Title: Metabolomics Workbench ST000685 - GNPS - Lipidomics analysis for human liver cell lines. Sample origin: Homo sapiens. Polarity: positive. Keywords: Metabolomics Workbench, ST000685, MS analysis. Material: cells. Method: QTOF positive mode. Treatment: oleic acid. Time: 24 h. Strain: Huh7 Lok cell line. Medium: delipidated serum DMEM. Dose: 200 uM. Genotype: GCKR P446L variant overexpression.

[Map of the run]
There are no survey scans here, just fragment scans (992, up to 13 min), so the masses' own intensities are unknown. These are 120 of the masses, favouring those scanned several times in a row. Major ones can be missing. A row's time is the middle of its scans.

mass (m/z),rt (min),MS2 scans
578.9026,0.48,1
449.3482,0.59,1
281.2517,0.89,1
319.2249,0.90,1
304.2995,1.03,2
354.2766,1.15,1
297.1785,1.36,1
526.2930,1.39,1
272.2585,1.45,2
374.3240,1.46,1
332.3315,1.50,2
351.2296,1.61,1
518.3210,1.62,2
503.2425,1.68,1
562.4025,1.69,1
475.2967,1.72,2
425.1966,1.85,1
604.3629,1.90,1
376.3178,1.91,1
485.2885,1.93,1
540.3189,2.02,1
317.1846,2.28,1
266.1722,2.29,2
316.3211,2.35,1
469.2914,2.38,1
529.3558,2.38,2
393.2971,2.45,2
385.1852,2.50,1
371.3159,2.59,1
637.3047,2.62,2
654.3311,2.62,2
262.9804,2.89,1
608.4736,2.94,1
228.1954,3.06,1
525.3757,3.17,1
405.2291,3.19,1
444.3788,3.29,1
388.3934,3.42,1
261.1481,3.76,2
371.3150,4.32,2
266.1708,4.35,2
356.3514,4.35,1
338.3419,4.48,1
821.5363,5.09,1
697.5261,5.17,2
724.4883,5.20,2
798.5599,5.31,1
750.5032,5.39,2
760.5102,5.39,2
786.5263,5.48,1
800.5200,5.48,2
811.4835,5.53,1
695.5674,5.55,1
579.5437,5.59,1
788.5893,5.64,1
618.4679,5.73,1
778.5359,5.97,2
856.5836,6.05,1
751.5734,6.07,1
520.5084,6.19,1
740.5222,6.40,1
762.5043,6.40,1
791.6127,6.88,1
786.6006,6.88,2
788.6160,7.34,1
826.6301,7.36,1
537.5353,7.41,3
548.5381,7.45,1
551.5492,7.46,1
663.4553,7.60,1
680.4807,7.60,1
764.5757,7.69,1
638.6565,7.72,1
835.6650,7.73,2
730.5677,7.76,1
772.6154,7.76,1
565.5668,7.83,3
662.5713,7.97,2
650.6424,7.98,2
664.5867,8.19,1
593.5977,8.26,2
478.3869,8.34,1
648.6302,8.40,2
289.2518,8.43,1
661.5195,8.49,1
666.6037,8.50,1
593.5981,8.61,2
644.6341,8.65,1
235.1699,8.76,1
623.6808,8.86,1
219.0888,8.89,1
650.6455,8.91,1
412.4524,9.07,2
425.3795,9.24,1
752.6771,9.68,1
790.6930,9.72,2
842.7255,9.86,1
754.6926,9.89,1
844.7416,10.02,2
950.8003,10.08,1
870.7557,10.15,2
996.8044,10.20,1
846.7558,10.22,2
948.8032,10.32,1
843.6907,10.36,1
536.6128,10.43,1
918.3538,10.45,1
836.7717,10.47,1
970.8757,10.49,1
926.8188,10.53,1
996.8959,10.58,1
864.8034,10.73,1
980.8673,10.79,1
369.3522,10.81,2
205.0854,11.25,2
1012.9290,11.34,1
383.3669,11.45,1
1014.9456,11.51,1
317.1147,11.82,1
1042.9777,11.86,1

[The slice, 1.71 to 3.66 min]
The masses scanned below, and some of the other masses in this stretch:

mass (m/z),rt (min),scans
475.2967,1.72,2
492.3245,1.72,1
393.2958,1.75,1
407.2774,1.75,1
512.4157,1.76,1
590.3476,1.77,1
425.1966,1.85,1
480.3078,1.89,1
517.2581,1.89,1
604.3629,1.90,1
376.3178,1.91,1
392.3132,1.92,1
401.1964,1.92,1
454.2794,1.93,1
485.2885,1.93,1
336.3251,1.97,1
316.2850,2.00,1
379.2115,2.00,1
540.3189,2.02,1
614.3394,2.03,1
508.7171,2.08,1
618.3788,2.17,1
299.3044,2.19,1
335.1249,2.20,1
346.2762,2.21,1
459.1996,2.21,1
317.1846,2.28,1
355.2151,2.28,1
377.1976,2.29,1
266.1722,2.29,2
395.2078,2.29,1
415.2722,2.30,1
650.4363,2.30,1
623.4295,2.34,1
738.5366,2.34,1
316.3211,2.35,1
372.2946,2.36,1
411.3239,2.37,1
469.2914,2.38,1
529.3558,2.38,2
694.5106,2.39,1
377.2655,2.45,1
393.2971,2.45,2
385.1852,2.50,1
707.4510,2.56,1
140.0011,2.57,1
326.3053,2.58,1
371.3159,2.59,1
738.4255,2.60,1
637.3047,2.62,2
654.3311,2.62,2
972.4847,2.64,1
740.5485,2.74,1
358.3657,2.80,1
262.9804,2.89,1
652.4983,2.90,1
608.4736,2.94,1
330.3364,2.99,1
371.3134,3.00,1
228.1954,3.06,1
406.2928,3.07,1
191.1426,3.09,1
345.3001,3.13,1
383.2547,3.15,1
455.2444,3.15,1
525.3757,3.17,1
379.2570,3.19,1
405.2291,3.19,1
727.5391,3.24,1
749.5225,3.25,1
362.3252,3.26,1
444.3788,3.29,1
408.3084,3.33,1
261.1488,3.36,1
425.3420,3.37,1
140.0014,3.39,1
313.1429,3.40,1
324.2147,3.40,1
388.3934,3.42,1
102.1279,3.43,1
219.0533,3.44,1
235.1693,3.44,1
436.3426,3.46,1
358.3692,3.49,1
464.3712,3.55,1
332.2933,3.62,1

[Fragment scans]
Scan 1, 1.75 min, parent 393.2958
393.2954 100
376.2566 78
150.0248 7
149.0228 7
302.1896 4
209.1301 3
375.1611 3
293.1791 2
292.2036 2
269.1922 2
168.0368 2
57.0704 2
Tentative composition C22H42NaO4+. This ion alone may not settle the call.

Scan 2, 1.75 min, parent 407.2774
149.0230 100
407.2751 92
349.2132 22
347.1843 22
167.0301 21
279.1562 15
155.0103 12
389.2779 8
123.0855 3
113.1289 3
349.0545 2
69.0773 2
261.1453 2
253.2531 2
Tentative composition C24H39O5+. A better scan would help confirm this. (p = 0.73).
Peak formulas, by exact mass:
  m/z 149.0230 C8H5O3+
  m/z 407.2751 C24H39O5+ precursor

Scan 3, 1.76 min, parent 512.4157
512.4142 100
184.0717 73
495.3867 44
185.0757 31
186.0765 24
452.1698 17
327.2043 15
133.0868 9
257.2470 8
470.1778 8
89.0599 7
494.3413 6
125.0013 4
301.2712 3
Precursor loses NH3 to 495.3867. Small ions: 89.0599 C4H9O2+. No formula scored well. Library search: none.

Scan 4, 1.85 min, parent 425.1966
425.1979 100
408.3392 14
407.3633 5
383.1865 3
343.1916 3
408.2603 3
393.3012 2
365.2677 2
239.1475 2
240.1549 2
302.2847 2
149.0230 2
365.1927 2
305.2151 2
Precursor loses C2H2O to 383.1865. No formula scored well. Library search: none.

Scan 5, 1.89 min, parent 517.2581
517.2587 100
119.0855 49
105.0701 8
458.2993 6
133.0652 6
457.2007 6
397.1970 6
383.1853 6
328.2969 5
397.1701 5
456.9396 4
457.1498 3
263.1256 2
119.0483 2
Small ions: 119.0855 C9H11+, 105.0701 C8H9+. No formula scored well. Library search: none.

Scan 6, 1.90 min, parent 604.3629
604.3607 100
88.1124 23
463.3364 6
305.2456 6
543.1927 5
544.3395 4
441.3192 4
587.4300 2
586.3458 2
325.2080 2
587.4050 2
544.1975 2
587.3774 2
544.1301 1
Precursor loses C2H4O2 to 544.3395. Small ions: 88.1124 C5H14N+. Tentative formulas, best first: C30H55NO9P+, score 0.13. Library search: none.

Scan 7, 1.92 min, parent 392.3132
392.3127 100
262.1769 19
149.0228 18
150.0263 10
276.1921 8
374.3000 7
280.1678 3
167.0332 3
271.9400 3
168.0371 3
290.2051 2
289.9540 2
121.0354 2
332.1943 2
Precursor loses H2O to 374.3000. No formula scored well. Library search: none.

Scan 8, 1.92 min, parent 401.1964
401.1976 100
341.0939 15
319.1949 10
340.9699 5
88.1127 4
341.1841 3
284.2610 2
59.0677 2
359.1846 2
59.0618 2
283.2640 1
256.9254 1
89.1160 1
Precursor loses C2H2O to 359.1846. Small ions: 88.1127 C5H14N+. No formula scored well. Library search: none.

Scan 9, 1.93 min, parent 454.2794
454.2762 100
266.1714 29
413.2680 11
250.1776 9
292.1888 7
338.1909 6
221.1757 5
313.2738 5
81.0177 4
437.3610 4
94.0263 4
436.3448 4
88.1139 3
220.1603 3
Tentative composition C22H41NNaO7+. (p = 0.59).
Peak formulas, by exact mass:
  m/z 94.0263 C3H5NNaO+
  m/z 221.1757 C11H25O4+
  m/z 250.1776 C13H25NNaO2+
  m/z 266.1714 C13H25NNaO3+
  m/z 292.1888 C15H27NNaO3+
  m/z 313.2738 C19H37O3+
  m/z 338.1909 C16H29NNaO5+
  m/z 454.2762 C22H41NNaO7+ precursor

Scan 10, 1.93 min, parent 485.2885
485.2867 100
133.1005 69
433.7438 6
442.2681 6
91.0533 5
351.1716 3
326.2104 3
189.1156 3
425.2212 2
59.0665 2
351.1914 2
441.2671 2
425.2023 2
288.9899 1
[M+H]+ of C29H40O6, probably CCCc1ccc(C2OC(C(O)CO)C3OC(c4ccc(CCC)cc4)OC(CCC)C3O2)cc1. A better scan would help confirm this. (p = 0.74).
Chance of each structure for C29H40O6 [M+H]+:
  CCCc1ccc(C2OC(C(O)CO)C3OC(c4ccc(CCC)cc4)OC(CCC)C3O2)cc1: 0.74
  not listed: 0.26
Peak formulas, by exact mass:
  m/z 91.0533 C7H7+ benzyl/tropylium
  m/z 133.1005 C10H13+
  m/z 485.2867 C29H41O6+ precursor

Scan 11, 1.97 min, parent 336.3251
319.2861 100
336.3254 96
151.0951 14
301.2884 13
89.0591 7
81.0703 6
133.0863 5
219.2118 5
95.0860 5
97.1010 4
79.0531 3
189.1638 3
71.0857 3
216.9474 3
Tentative composition C22H42NO+.

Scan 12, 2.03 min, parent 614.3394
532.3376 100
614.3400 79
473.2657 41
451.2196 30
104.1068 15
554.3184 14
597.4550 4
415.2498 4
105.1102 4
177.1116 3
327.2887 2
Precursor loses C2H4O2 to 554.3184. Small ions: 104.1068 C5H14NO+. Possible markers: 104.1068 (choline). No formula scored well. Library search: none.

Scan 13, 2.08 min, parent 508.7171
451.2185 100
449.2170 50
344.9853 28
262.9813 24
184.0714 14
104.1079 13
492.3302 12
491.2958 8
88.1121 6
Small ions: 104.1079 C5H14NO+, 88.1121 C5H14N+. No formula scored well. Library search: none.

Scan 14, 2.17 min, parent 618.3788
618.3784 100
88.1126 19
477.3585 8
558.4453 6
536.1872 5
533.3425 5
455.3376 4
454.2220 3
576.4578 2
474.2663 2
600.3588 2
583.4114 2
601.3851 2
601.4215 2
Precursor loses C2H8NO4P to 477.3585. Small ions: 88.1126 C5H14N+. Tentative formulas, best first: C38H52NO6+, score 0.20. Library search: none.

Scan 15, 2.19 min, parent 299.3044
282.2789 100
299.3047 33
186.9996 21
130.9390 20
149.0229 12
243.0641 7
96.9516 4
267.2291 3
Likely formula C18H38N2O ([M+H]+, ion C18H39N2O+). (p = 0.70).
Chance of each structure for C18H38N2O [M+H]+:
  N-(2-aminoethyl)hexadecanamide, CCCCCCCCCCCCCCCC(=O)NCCN: 0.25
  CCCCCCCCCCCCCCC(=O)NCCCN (in silico): 0.07
  not listed: 0.68
Peak formulas, by exact mass:
  m/z 282.2789 C18H36NO+
  m/z 299.3047 C18H39N2O+ precursor

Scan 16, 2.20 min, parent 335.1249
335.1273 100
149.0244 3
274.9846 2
The ion is C19H20NaO4+. This ion alone may not settle the call.

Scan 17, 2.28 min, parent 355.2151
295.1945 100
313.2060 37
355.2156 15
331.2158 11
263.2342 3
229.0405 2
Precursor loses C2H4O2 to 295.1945. Tentative formulas, best first: C17H31N4O2S+, score 0.16. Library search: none.

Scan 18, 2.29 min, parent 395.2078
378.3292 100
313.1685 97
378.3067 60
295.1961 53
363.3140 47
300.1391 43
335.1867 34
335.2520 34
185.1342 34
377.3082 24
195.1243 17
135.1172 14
Precursor loses C2H4O2 to 335.1867. Small ions: 135.1172 C10H15+. No formula scored well. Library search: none.

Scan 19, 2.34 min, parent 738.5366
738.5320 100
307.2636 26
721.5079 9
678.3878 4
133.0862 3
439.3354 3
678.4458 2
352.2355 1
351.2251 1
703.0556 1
Likely CCCCCC=CCC=CCCCCCCCC(=O)OCCOCCOCCOCCOCCOCCOCCOCCOCCOCCO or a close isomer (C38H72O12, [M+NH4]+). (p = 0.74).
Peak formulas, by exact mass:
  m/z 133.0862 C6H13O3+
  m/z 307.2636 C20H35O2+
  m/z 721.5079 C38H73O12+
  m/z 738.5320 C38H76NO12+ precursor

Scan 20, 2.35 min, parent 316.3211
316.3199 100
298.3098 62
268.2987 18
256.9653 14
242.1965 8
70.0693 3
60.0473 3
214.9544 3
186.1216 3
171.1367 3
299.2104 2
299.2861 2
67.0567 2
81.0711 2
Likely formula C19H41NO2 ([M+H]+, ion C19H42NO2+). (p = 0.71).
Peak formulas, by exact mass:
  m/z 171.1367 C10H19O2+
  m/z 268.2987 C18H38N+
  m/z 298.3098 C19H40NO+
  m/z 316.3199 C19H42NO2+ precursor

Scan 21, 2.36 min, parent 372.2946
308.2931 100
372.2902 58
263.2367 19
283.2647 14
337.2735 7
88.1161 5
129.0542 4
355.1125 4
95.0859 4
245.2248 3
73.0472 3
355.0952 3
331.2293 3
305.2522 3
Tentative formulas, best first: C21H42NO2S+, score 0.49. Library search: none.

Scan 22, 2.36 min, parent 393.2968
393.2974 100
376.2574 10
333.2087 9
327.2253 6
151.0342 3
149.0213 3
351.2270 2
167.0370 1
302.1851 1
Tentative composition C22H42NaO4+. This ion alone may not settle the call.

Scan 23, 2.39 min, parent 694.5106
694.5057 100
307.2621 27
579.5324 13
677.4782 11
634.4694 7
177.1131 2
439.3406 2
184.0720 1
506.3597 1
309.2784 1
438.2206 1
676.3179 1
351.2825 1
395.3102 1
Tentative composition C34H73NNaO11+. This ion alone may not settle the call. (p = 0.50).
Peak formulas, by exact mass:
  m/z 177.1131 C8H17O4+
  m/z 309.2784 C20H37O2+
  m/z 677.4782 C34H70NaO11+
  m/z 694.5057 C34H73NNaO11+ precursor

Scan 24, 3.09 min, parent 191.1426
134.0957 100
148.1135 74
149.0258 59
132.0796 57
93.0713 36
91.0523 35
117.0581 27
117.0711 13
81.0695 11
The ion is C13H19O+. May be an in-source fragment. Much of the strong signal is not assigned to this ion.

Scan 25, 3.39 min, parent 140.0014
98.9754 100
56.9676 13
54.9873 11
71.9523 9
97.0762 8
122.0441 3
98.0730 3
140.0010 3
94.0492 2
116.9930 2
Reads as inorganic or metal-containing ion. (p = 0.80)

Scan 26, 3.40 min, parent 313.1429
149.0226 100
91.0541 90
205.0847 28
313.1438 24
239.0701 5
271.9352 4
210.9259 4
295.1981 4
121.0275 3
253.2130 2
Likely Benzyl butyl phthalate, CCCCOC(=O)c1ccccc1C(=O)OCc1ccccc1 or a close isomer (C19H20O4, [M+H]+). (p = 0.81).
Chance of each structure for C19H20O4 [M+H]+:
  Benzyl butyl phthalate, CCCCOC(=O)c1ccccc1C(=O)OCc1ccccc1: 0.45
  not listed: 0.55
Peak formulas, by exact mass:
  m/z 91.0541 C7H7+
  m/z 149.0226 C8H5O3+
  m/z 205.0847 C12H13O3+
  m/z 239.0701 C15H11O3+
  m/z 313.1438 C19H21O4+ precursor

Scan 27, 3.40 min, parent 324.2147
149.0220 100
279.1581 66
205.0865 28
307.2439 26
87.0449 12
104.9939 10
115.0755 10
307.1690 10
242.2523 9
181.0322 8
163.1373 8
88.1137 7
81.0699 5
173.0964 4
Small ions: 87.0449 C4H7O2+, 81.0699 C6H9+. Tentative formulas, best first: C18H30NO4+, score 0.16. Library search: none.

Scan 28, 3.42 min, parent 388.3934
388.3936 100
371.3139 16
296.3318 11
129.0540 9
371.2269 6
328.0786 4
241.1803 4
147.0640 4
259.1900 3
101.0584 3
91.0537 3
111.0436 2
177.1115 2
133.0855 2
The ion is C27H50N+.

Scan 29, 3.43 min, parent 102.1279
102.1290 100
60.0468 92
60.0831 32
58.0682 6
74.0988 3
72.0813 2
Tentative composition C6H16N+.

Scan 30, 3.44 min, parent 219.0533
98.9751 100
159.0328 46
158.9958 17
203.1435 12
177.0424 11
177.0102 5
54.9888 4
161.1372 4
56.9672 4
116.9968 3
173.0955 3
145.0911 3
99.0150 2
Reads as metal adduct ion. (p = 0.60)

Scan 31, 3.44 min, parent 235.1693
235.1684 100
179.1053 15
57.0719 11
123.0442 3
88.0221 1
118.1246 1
Tentatively 3,5-Ditert-butyl-4-hydroxybenzaldehyde, CC(C)(C)c1cc(C=O)cc(C(C)(C)C)c1O or a related isomer (C15H22O2, [M+H]+). (p = 0.59).
Chance of each structure for C15H22O2 [M+H]+:
  3,5-Ditert-butyl-4-hydroxybenzaldehyde, CC(C)(C)c1cc(C=O)cc(C(C)(C)C)c1O: 0.44
  3,5-Di-tert-butylsalicylaldehyde, CC(C)(C)c1cc(C=O)c(O)c(C(C)(C)C)c1: 0.06
  not listed: 0.50
Peak formulas, by exact mass:
  m/z 123.0442 C7H7O2+
  m/z 179.1053 C11H15O2+
  m/z 235.1684 C15H23O2+ precursor

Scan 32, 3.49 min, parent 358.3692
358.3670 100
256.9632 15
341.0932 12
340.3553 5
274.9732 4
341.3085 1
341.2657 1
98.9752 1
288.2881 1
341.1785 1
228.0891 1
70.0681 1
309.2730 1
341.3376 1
Tentative composition C22H48NO2+.

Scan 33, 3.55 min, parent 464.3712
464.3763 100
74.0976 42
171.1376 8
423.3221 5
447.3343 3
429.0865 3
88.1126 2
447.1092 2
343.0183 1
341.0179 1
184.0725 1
Tentative composition C28H50NO4+. A better scan would help confirm this.

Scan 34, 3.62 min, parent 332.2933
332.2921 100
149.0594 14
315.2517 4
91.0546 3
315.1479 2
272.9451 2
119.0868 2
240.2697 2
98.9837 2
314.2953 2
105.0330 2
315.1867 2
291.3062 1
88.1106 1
Tentative composition C20H39NNaO+. This ion alone may not settle the call.

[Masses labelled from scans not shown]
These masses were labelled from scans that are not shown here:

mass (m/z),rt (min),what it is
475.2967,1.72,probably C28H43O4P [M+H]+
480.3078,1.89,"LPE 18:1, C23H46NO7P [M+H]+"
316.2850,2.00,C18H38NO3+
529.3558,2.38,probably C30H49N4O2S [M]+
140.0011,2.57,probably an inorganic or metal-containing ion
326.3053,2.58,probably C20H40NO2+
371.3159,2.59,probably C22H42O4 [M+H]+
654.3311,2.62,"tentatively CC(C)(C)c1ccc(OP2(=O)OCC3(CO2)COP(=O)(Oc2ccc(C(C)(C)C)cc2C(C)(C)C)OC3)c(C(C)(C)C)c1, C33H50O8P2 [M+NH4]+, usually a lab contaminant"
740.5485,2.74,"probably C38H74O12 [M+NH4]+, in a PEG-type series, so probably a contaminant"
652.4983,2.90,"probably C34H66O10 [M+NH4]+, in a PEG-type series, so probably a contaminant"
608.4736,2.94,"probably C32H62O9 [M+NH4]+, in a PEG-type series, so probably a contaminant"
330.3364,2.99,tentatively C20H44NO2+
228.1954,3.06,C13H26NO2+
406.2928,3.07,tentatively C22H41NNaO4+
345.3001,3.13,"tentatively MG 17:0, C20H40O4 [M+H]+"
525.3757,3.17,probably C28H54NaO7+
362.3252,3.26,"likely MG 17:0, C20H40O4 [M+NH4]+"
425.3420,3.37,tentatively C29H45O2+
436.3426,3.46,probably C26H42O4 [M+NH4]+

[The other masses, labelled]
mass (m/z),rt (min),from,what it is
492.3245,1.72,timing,probably [M+NH4]+ of the molecule that gives 475.2967 (C28H43O4P)
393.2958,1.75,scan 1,tentatively C22H42NaO4+
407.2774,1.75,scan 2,tentatively C24H39O5+
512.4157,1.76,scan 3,unknown
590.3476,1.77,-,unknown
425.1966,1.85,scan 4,unknown
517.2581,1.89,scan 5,unknown
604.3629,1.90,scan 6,unknown
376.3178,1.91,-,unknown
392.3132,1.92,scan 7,unknown
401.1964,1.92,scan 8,unknown
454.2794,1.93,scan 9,tentatively C22H41NNaO7+
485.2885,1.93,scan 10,"likely CCCc1ccc(C2OC(C(O)CO)C3OC(c4ccc(CCC)cc4)OC(CCC)C3O2)cc1, C29H40O6 [M+H]+"
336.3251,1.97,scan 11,tentatively C22H42NO+
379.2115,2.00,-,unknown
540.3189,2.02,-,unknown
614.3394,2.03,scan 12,unknown
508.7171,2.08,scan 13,unknown
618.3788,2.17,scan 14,unknown
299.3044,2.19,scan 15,probably C18H38N2O [M+H]+
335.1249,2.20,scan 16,probably C19H20NaO4+
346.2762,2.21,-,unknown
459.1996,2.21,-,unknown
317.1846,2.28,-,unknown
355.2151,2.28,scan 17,unknown
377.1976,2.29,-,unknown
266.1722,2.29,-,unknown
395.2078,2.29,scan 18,unknown
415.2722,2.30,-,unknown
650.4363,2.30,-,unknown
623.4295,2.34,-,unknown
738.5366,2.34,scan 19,"likely CCCCCC=CCC=CCCCCCCCC(=O)OCCOCCOCCOCCOCCOCCOCCOCCOCCOCCO or an isomer, C38H72O12 [M+NH4]+, usually a lab contaminant"
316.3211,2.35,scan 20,probably C19H41NO2 [M+H]+
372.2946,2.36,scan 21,unknown
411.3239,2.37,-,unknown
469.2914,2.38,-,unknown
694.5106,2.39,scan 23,tentatively C34H73NNaO11+
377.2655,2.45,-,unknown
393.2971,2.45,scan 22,tentatively C22H42NaO4+
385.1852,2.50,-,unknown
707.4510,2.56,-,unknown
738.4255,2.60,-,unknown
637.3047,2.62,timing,"probably [M+H]+ of the molecule that gives 654.3311 (C33H50O8P2), usually a lab contaminant"
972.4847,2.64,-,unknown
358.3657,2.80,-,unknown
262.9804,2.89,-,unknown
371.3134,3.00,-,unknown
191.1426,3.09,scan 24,probably C13H19O+ (the spectrum may be mixed)
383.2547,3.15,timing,probably [M+K]+ of the molecule that gives 345.3001 (tentatively MG 17:0)
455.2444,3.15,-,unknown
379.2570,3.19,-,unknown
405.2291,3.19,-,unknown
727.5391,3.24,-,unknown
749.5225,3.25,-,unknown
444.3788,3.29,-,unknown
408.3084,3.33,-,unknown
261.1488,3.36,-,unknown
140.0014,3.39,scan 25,probably an inorganic or metal-containing ion
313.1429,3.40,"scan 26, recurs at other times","likely Benzyl butyl phthalate or an isomer, C19H20O4 [M+H]+, usually a lab contaminant (perhaps background, or a peak's tail)"
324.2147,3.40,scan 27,unknown
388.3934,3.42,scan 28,probably C27H50N+
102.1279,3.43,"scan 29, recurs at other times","tentatively C6H16N+ (perhaps background, or a peak's tail)"
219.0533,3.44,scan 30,probably a metal adduct ion
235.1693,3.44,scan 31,"tentatively 3,5-Ditert-butyl-4-hydroxybenzaldehyde or an isomer, C15H22O2 [M+H]+, usually a lab contaminant"
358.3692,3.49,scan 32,tentatively C22H48NO2+
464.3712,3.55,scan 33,tentatively C28H50NO4+
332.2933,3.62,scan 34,tentatively C20H39NNaO+

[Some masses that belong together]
- At 1.72 min, 2 masses probably come from one molecule, C28H43O4P: 475.2967 [M+H]+ and 492.3245 [M+NH4]+.
- At 2.62 min, 2 masses probably come from one molecule, tentatively CC(C)(C)c1ccc(OP2(=O)OCC3(CO2)COP(=O)(Oc2ccc(C(C)(C)C)cc2C(C)(C)C)OC3)c(C(C)(C)C)c1 (C33H50O8P2), usually a lab contaminant: 654.3311 [M+NH4]+ and 637.3047 [M+H]+.
- At 3.13 min, 2 masses probably come from one molecule, tentatively MG 17:0 (C20H40O4): 345.3001 [M+H]+ and 383.2547 [M+K]+.